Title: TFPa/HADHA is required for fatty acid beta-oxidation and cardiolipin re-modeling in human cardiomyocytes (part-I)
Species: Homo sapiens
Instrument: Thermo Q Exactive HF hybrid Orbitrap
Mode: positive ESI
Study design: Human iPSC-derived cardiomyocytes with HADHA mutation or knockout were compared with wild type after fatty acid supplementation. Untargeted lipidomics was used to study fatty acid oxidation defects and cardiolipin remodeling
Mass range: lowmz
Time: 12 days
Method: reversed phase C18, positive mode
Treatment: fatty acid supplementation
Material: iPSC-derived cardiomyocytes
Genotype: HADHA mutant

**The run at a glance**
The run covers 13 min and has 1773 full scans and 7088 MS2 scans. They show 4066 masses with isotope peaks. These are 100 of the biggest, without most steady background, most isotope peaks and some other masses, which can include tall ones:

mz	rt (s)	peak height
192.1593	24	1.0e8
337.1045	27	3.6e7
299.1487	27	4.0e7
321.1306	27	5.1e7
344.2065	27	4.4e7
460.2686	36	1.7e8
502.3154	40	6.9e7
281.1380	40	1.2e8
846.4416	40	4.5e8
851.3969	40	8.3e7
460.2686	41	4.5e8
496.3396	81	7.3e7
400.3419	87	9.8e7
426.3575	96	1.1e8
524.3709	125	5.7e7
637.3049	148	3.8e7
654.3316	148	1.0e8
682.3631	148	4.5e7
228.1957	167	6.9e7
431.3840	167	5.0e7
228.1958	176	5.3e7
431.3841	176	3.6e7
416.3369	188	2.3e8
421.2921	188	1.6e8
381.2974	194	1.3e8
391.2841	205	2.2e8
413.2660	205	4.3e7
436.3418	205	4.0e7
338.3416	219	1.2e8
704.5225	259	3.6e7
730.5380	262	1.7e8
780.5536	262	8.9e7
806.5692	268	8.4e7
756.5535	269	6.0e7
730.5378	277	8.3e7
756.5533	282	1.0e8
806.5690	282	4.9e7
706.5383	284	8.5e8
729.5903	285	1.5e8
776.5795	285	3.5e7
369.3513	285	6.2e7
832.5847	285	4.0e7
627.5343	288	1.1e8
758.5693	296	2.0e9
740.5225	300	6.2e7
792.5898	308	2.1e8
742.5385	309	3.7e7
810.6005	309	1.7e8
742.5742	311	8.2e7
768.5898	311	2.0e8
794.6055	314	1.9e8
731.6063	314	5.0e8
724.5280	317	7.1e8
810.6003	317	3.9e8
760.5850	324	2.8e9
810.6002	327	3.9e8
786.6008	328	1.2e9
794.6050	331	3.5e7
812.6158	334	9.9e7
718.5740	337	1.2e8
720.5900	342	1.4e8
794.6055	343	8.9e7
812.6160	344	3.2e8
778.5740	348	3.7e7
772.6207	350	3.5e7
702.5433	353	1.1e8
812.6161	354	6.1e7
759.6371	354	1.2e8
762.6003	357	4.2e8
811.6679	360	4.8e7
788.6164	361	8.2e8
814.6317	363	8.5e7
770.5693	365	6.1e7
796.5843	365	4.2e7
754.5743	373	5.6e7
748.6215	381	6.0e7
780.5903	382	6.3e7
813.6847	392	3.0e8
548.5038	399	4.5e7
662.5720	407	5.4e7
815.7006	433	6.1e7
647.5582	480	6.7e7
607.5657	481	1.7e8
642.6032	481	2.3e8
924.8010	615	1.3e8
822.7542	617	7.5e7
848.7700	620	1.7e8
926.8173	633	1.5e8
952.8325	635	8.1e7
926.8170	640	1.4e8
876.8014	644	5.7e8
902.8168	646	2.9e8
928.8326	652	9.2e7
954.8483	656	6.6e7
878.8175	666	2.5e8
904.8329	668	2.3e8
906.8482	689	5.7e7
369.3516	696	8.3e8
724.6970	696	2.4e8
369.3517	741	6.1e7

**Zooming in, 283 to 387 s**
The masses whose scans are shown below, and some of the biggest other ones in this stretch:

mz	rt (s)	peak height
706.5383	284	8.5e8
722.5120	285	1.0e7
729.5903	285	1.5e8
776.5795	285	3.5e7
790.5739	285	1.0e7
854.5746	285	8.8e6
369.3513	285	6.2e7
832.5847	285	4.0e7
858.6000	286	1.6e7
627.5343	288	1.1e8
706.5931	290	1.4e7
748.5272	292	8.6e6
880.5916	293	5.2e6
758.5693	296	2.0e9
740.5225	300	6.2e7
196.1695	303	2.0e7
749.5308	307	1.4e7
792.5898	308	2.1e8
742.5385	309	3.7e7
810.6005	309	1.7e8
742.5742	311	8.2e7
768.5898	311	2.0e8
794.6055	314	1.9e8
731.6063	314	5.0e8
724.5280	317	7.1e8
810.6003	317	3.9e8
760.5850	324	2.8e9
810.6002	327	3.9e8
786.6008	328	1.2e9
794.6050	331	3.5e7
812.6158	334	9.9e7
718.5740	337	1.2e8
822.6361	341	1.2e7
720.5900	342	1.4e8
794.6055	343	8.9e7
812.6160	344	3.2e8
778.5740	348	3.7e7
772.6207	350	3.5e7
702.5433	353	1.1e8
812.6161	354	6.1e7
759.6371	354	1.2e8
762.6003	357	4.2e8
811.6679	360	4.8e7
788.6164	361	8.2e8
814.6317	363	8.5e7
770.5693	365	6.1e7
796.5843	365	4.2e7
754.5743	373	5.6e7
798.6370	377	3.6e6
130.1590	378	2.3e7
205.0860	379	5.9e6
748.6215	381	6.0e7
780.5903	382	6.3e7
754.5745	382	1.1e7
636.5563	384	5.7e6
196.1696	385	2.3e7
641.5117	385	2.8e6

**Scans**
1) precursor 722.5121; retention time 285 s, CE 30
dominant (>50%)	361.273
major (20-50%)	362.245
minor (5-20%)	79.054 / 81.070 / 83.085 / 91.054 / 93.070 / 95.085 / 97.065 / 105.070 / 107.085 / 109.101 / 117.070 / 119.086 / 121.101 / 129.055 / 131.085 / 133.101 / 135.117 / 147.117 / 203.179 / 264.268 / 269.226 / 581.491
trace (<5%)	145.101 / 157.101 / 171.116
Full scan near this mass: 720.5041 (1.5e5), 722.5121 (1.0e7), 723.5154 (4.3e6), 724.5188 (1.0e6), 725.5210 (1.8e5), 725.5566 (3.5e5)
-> [M+H]+ of PE O-36:6, C41H72NO7P.
Peak formulas, by exact mass: 79.054 C6H7+; 81.070 C6H9+; 83.085 C6H11+; 91.054 C7H7+; 93.070 C7H9+; 95.085 C7H11+; 97.065 C6H9O+; 105.070 C8H9+; 107.085 C8H11+; 109.101 C8H13+; 117.070 C9H9+; 119.086 C9H11+; 121.101 C9H13+; 129.055 C6H9O3+; 131.085 C10H11+; 133.101 C10H13+; 135.117 C10H15+; 145.101 C11H13+; 147.117 C11H15+; 157.101 C12H13+; 171.116 C13H15+; 203.179 C15H23+; 264.268 C18H34N+; 269.226 C20H29+; 361.273 C23H37O3+; 362.245 C18H37NO4P+

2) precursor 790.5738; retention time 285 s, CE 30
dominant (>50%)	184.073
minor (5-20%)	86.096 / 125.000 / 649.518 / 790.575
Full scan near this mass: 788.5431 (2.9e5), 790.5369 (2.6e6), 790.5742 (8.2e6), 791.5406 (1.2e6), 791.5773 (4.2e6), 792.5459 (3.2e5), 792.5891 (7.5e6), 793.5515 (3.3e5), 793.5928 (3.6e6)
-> Lipid: PC O-38:7 (C46H80NO7P, [M+H]+). Only the total of carbons and double bonds is known.
Peak formulas, by exact mass: 86.096 C5H12N+; 125.000 C2H6O4P+; 184.073 C5H15NO4P+; 790.575 C46H81NO7P+ precursor

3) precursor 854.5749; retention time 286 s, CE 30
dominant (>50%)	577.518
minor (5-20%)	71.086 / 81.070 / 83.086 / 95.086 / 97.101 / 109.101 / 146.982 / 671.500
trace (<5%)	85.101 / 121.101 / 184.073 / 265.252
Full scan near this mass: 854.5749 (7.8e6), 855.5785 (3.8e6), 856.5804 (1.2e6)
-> [M+NH4]+ of PI 34:1, C43H81O13P.
Peak formulas, by exact mass: 71.086 C5H11+; 81.070 C6H9+; 83.086 C6H11+; 85.101 C6H13+; 95.086 C7H11+; 97.101 C7H13+; 109.101 C8H13+; 121.101 C9H13+; 184.073 C5H15NO4P+; 265.252 C18H33O+; 577.518 C37H69O4+; 671.500 C38H72O7P+

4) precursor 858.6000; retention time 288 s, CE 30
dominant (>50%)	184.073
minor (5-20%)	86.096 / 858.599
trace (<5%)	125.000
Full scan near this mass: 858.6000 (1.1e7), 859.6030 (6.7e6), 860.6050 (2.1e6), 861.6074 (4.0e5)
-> C50H85NO8P+; most likely C50H84NO8P as [M+H]+. No structure assigned. Likely class: Glycerophospholipids.
Peak formulas, by exact mass: 86.096 C5H12N+; 125.000 C2H6O4P+; 184.073 C5H15NO4P+; 858.599 C50H85NO8P+ precursor

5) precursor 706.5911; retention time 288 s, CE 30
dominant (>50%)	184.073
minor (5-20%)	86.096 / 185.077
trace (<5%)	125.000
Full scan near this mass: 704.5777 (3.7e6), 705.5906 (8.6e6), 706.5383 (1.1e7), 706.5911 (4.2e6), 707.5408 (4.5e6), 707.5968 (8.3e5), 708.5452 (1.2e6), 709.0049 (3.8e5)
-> Composition C39H82N2O6P+; not identified further. What was isolated is the M+1 isotope of that ion. The spectrum may be mixed.

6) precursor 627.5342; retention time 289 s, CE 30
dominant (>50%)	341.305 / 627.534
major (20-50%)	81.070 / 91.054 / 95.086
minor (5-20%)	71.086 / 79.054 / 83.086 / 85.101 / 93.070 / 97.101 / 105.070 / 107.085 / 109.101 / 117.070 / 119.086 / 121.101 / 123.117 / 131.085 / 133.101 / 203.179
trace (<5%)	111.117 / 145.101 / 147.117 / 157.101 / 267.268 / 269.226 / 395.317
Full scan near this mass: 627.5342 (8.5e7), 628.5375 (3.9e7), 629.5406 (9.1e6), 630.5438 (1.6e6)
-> Composition C41H71O4+; not identified further. Likely class: Glycerolipids.
Peak formulas, by exact mass: 71.086 C5H11+; 79.054 C6H7+; 81.070 C6H9+; 83.086 C6H11+; 85.101 C6H13+; 91.054 C7H7+; 93.070 C7H9+; 95.086 C7H11+; 97.101 C7H13+; 105.070 C8H9+; 107.085 C8H11+; 109.101 C8H13+; 111.117 C8H15+; 117.070 C9H9+; 119.086 C9H11+; 121.101 C9H13+; 123.117 C9H15+; 131.085 C10H11+; 133.101 C10H13+; 145.101 C11H13+; 147.117 C11H15+; 157.101 C12H13+; 203.179 C15H23+; 267.268 C18H35O+; 269.226 C20H29+; 341.305 C21H41O3+; 627.534 C41H71O4+ precursor

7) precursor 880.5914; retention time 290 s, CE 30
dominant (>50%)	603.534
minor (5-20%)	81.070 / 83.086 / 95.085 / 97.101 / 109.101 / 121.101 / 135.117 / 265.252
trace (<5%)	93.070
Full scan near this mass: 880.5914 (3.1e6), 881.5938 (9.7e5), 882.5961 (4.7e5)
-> Level 3: PI 36:2 | C45H83O13P | [M+NH4]+.
Peak formulas, by exact mass: 81.070 C6H9+; 83.086 C6H11+; 93.070 C7H9+; 95.085 C7H11+; 97.101 C7H13+; 109.101 C8H13+; 121.101 C9H13+; 135.117 C10H15+; 265.252 C18H33O+; 603.534 C39H71O4+

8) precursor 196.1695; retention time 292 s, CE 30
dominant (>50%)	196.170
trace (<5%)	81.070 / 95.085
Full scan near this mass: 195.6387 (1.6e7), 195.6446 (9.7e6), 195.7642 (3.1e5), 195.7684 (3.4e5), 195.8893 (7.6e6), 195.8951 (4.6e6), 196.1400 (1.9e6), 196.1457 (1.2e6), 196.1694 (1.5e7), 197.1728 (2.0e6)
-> Composition C12H22NO+; not identified further. The spectrum may be mixed.
Peak formulas, by exact mass: 81.070 C6H9+; 95.085 C7H11+; 196.170 C12H22NO+ precursor

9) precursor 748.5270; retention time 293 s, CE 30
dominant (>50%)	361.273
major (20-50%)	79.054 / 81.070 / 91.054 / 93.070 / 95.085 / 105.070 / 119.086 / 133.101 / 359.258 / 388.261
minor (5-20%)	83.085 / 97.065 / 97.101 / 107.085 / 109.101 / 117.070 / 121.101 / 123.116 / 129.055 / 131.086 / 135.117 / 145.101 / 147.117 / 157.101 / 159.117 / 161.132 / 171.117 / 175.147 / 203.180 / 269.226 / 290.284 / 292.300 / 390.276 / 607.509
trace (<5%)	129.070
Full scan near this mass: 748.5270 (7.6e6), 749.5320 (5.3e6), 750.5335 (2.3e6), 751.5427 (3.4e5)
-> C43H75NO7P+; most likely C43H74NO7P as [M+H]+. No structure assigned. Likely class: Glycerophospholipids.
Peak formulas, by exact mass: 79.054 C6H7+; 81.070 C6H9+; 83.085 C6H11+; 91.054 C7H7+; 93.070 C7H9+; 95.085 C7H11+; 97.065 C6H9O+; 97.101 C7H13+; 105.070 C8H9+; 107.085 C8H11+; 109.101 C8H13+; 117.070 C9H9+; 119.086 C9H11+; 121.101 C9H13+; 123.116 C9H15+; 129.055 C6H9O3+; 129.070 C10H9+; 131.086 C10H11+; 133.101 C10H13+; 135.117 C10H15+; 145.101 C11H13+; 147.117 C11H15+; 157.101 C12H13+; 159.117 C12H15+; 161.132 C12H17+; 171.117 C13H15+; 175.147 C13H19+; 203.180 C15H23+; 269.226 C20H29+; 290.284 C20H36N+; 292.300 C20H38N+; 359.258 C23H35O3+; 361.273 C23H37O3+; 388.261 C20H39NO4P+; 390.276 C20H41NO4P+; 607.509 C41H67O3+

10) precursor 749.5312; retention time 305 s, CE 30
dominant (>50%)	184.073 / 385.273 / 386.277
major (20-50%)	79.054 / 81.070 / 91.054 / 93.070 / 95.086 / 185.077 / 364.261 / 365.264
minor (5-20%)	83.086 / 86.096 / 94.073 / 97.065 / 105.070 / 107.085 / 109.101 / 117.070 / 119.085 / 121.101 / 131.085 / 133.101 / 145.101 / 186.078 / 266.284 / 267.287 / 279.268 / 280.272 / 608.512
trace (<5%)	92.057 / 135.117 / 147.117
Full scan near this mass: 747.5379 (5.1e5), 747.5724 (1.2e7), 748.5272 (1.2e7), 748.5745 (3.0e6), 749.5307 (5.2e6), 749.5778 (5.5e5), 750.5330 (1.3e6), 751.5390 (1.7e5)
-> Composition C43H75NO7P+; not identified further. Likely class: Glycerophospholipids. What was isolated is the M+1 isotope of that ion.

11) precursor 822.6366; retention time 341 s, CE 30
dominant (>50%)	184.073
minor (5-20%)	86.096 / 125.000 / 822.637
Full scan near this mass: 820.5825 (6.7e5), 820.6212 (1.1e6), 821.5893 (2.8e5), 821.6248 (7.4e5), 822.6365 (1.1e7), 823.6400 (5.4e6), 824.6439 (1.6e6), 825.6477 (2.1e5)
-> Likely the lipid PC O-40:5 (C48H88NO7P, [M+H]+).
Peak formulas, by exact mass: 86.096 C5H12N+; 125.000 C2H6O4P+; 184.073 C5H15NO4P+; 822.637 C48H89NO7P+ precursor

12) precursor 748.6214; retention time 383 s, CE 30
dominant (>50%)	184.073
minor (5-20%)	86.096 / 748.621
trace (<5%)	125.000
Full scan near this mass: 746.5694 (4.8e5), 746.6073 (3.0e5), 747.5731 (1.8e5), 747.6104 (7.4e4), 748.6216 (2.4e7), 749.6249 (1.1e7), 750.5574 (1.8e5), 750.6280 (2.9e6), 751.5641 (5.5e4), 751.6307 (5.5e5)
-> [M+H]+ of PC O-34:0, C42H86NO7P.
Peak formulas, by exact mass: 86.096 C5H12N+; 125.000 C2H6O4P+; 184.073 C5H15NO4P+; 748.621 C42H87NO7P+ precursor

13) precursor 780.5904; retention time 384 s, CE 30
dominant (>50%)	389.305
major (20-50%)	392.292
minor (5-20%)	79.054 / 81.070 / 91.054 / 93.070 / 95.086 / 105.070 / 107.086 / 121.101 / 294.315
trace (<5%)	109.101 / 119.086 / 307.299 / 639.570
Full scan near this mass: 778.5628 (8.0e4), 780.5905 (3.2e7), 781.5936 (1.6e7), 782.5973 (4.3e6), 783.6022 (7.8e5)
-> Composition C45H83NO7P+; not identified further. Likely class: Glycerophospholipids.
Peak formulas, by exact mass: 79.054 C6H7+; 81.070 C6H9+; 91.054 C7H7+; 93.070 C7H9+; 95.086 C7H11+; 105.070 C8H9+; 107.086 C8H11+; 109.101 C8H13+; 119.086 C9H11+; 121.101 C9H13+; 294.315 C20H40N+; 307.299 C21H39O+; 389.305 C25H41O3+; 392.292 C20H43NO4P+; 639.570 C43H75O3+

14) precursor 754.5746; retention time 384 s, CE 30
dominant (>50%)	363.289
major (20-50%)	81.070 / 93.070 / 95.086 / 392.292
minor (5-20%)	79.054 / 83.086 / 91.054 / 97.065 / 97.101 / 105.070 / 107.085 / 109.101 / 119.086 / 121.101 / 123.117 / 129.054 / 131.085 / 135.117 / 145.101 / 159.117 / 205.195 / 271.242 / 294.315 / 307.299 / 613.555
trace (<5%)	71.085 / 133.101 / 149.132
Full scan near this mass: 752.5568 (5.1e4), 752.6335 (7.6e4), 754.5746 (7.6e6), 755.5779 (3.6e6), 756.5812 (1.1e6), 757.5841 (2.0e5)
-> C43H81NO7P+; most likely C43H80NO7P as [M+H]+. No structure assigned. Likely class: Glycerophospholipids.
Peak formulas, by exact mass: 71.085 C5H11+; 79.054 C6H7+; 81.070 C6H9+; 83.086 C6H11+; 91.054 C7H7+; 93.070 C7H9+; 95.086 C7H11+; 97.065 C6H9O+; 97.101 C7H13+; 105.070 C8H9+; 107.085 C8H11+; 109.101 C8H13+; 119.086 C9H11+; 121.101 C9H13+; 123.117 C9H15+; 129.054 C6H9O3+; 131.085 C10H11+; 133.101 C10H13+; 135.117 C10H15+; 145.101 C11H13+; 149.132 C11H17+; 159.117 C12H15+; 205.195 C15H25+; 271.242 C20H31+; 294.315 C20H40N+; 307.299 C21H39O+; 363.289 C23H39O3+; 392.292 C20H43NO4P+; 613.555 C41H73O3+

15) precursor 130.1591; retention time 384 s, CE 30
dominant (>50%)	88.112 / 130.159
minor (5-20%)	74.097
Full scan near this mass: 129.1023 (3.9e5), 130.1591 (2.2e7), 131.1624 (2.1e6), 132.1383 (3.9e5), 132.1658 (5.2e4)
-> Composition C8H20N+; not identified further. Likely class: Organonitrogen compounds.
Peak formulas, by exact mass: 74.097 C4H12N+; 88.112 C5H14N+; 130.159 C8H20N+ precursor

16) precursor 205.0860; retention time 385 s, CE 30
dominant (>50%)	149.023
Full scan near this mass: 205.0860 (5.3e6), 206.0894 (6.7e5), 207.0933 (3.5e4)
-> Composition C12H13O3+; not identified further. Possibly formed in the source.
Peak formulas, by exact mass: 149.023 C8H5O3+

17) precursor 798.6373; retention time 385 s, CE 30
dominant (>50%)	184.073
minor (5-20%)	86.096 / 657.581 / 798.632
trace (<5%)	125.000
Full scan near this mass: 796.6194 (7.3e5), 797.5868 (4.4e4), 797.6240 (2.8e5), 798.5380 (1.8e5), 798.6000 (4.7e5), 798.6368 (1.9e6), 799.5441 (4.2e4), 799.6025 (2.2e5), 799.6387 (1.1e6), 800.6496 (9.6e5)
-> Level 3: PC O-38:3 | C46H88NO7P | [M+H]+.
Peak formulas, by exact mass: 86.096 C5H12N+; 125.000 C2H6O4P+; 184.073 C5H15NO4P+; 657.581 C43H77O4+; 798.632 C46H89NO7P+ precursor

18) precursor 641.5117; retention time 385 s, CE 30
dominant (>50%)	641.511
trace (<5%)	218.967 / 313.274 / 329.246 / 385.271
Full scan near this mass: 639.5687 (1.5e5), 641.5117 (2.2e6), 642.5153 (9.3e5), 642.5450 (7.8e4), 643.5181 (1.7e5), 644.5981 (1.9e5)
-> C39H70NaO5+; most likely C39H70O5 as [M+Na]+. No structure assigned. Likely class: Glycerolipids.
Peak formulas, by exact mass: 313.274 C19H37O3+; 385.271 C23H38NaO3+; 641.511 C39H70NaO5+ precursor

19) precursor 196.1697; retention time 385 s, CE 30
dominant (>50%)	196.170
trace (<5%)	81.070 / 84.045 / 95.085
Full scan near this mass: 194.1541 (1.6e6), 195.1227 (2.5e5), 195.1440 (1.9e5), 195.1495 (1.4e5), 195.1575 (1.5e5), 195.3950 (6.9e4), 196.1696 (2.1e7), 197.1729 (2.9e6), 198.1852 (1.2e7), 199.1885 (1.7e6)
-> Composition C12H22NO+; not identified further.
Peak formulas, by exact mass: 81.070 C6H9+; 84.045 C4H6NO+; 95.085 C7H11+; 196.170 C12H22NO+ precursor

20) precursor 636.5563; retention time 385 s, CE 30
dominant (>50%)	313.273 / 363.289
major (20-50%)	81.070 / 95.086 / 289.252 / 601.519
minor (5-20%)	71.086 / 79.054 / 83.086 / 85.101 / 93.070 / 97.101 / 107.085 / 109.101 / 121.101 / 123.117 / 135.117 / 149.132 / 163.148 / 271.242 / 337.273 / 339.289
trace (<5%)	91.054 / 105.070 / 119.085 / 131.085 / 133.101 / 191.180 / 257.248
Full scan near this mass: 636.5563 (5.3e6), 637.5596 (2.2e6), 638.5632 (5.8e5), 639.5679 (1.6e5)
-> Appears at about the same time as scan 18, and the two masses fit one molecule, C39H70O5, as [M+Na]+ there and [M+NH4]+ here. Fragments are those of a diacylglycerol. Mass fits DG 16:0_20:3, C39H70O5, as [M+NH4]+. Chain lengths come from the fragments; sn-positions and double-bond positions are open.
Peak formulas, by exact mass: 71.086 C5H11+; 79.054 C6H7+; 81.070 C6H9+; 83.086 C6H11+; 85.101 C6H13+; 91.054 C7H7+; 93.070 C7H9+; 95.086 C7H11+; 97.101 C7H13+; 105.070 C8H9+; 107.085 C8H11+; 109.101 C8H13+; 119.085 C9H11+; 121.101 C9H13+; 123.117 C9H15+; 131.085 C10H11+; 133.101 C10H13+; 135.117 C10H15+; 149.132 C11H17+; 163.148 C12H19+; 191.180 C14H23+; 257.248 C16H33O2+; 271.242 C20H31+; 289.252 C20H33O+; 313.273 C19H37O3+; 337.273 C21H37O3+; 339.289 C21H39O3+; 363.289 C23H39O3+; 601.519 C39H69O4+

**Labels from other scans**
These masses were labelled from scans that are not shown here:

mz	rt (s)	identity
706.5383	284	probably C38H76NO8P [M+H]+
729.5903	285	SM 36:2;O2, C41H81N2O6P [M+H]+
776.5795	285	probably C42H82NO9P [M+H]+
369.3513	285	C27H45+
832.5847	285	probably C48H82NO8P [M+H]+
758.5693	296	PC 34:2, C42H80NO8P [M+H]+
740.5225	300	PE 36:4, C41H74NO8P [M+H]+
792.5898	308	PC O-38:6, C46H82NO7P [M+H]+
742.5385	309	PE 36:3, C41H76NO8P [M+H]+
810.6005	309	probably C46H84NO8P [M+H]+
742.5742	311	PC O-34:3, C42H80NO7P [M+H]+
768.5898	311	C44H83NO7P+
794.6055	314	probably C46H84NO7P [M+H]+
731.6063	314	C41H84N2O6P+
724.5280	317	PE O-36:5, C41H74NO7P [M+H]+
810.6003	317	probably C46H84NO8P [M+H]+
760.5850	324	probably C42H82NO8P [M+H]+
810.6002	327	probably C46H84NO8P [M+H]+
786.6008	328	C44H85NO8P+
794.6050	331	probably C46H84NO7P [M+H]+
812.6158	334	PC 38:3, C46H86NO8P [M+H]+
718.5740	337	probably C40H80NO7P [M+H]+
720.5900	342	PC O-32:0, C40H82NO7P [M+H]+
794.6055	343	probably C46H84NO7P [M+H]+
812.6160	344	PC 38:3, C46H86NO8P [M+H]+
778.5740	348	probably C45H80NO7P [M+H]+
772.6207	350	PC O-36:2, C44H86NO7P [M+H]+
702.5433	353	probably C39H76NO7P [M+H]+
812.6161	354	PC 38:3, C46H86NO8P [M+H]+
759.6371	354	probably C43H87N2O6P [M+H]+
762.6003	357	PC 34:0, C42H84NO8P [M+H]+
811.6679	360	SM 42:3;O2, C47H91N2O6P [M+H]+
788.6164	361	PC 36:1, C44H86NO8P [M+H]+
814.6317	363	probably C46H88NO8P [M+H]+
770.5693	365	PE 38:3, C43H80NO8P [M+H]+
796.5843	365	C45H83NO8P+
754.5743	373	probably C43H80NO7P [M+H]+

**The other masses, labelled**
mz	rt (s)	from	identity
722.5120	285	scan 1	PE O-36:6, C41H72NO7P [M+H]+
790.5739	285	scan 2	PC O-38:7, C46H80NO7P [M+H]+
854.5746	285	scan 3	PI 34:1, C43H81O13P [M+NH4]+
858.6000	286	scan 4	probably C50H84NO8P [M+H]+
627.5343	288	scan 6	C41H71O4+
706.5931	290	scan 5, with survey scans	probably an isotope peak of 705.5903
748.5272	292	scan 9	probably C43H74NO7P [M+H]+
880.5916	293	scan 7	PI 36:2, C45H83O13P [M+NH4]+
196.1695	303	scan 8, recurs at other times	C12H22NO+ (the spectrum may be mixed) (perhaps background, or a peak's tail)
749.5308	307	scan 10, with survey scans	probably an isotope peak of 748.5274
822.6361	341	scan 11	likely PC O-40:5, C48H88NO7P [M+H]+
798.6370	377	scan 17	PC O-38:3, C46H88NO7P [M+H]+
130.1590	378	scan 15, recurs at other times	C8H20N+ (perhaps background, or a peak's tail)
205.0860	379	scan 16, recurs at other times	C12H13O3+ (perhaps background, or a peak's tail)
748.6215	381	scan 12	PC O-34:0, C42H86NO7P [M+H]+
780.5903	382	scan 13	C45H83NO7P+
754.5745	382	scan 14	probably C43H80NO7P [M+H]+
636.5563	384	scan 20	DG 16:0_20:3, C39H70O5 [M+NH4]+
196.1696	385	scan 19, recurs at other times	C12H22NO+ (perhaps background, or a peak's tail)
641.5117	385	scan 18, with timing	probably [M+Na]+ of the molecule that gives 636.5563 (DG 16:0_20:3)

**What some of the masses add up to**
- At 384 s, 2 masses probably come from one molecule, DG 16:0_20:3 (C39H70O5): 636.5563 [M+NH4]+ and 641.5117 [M+Na]+.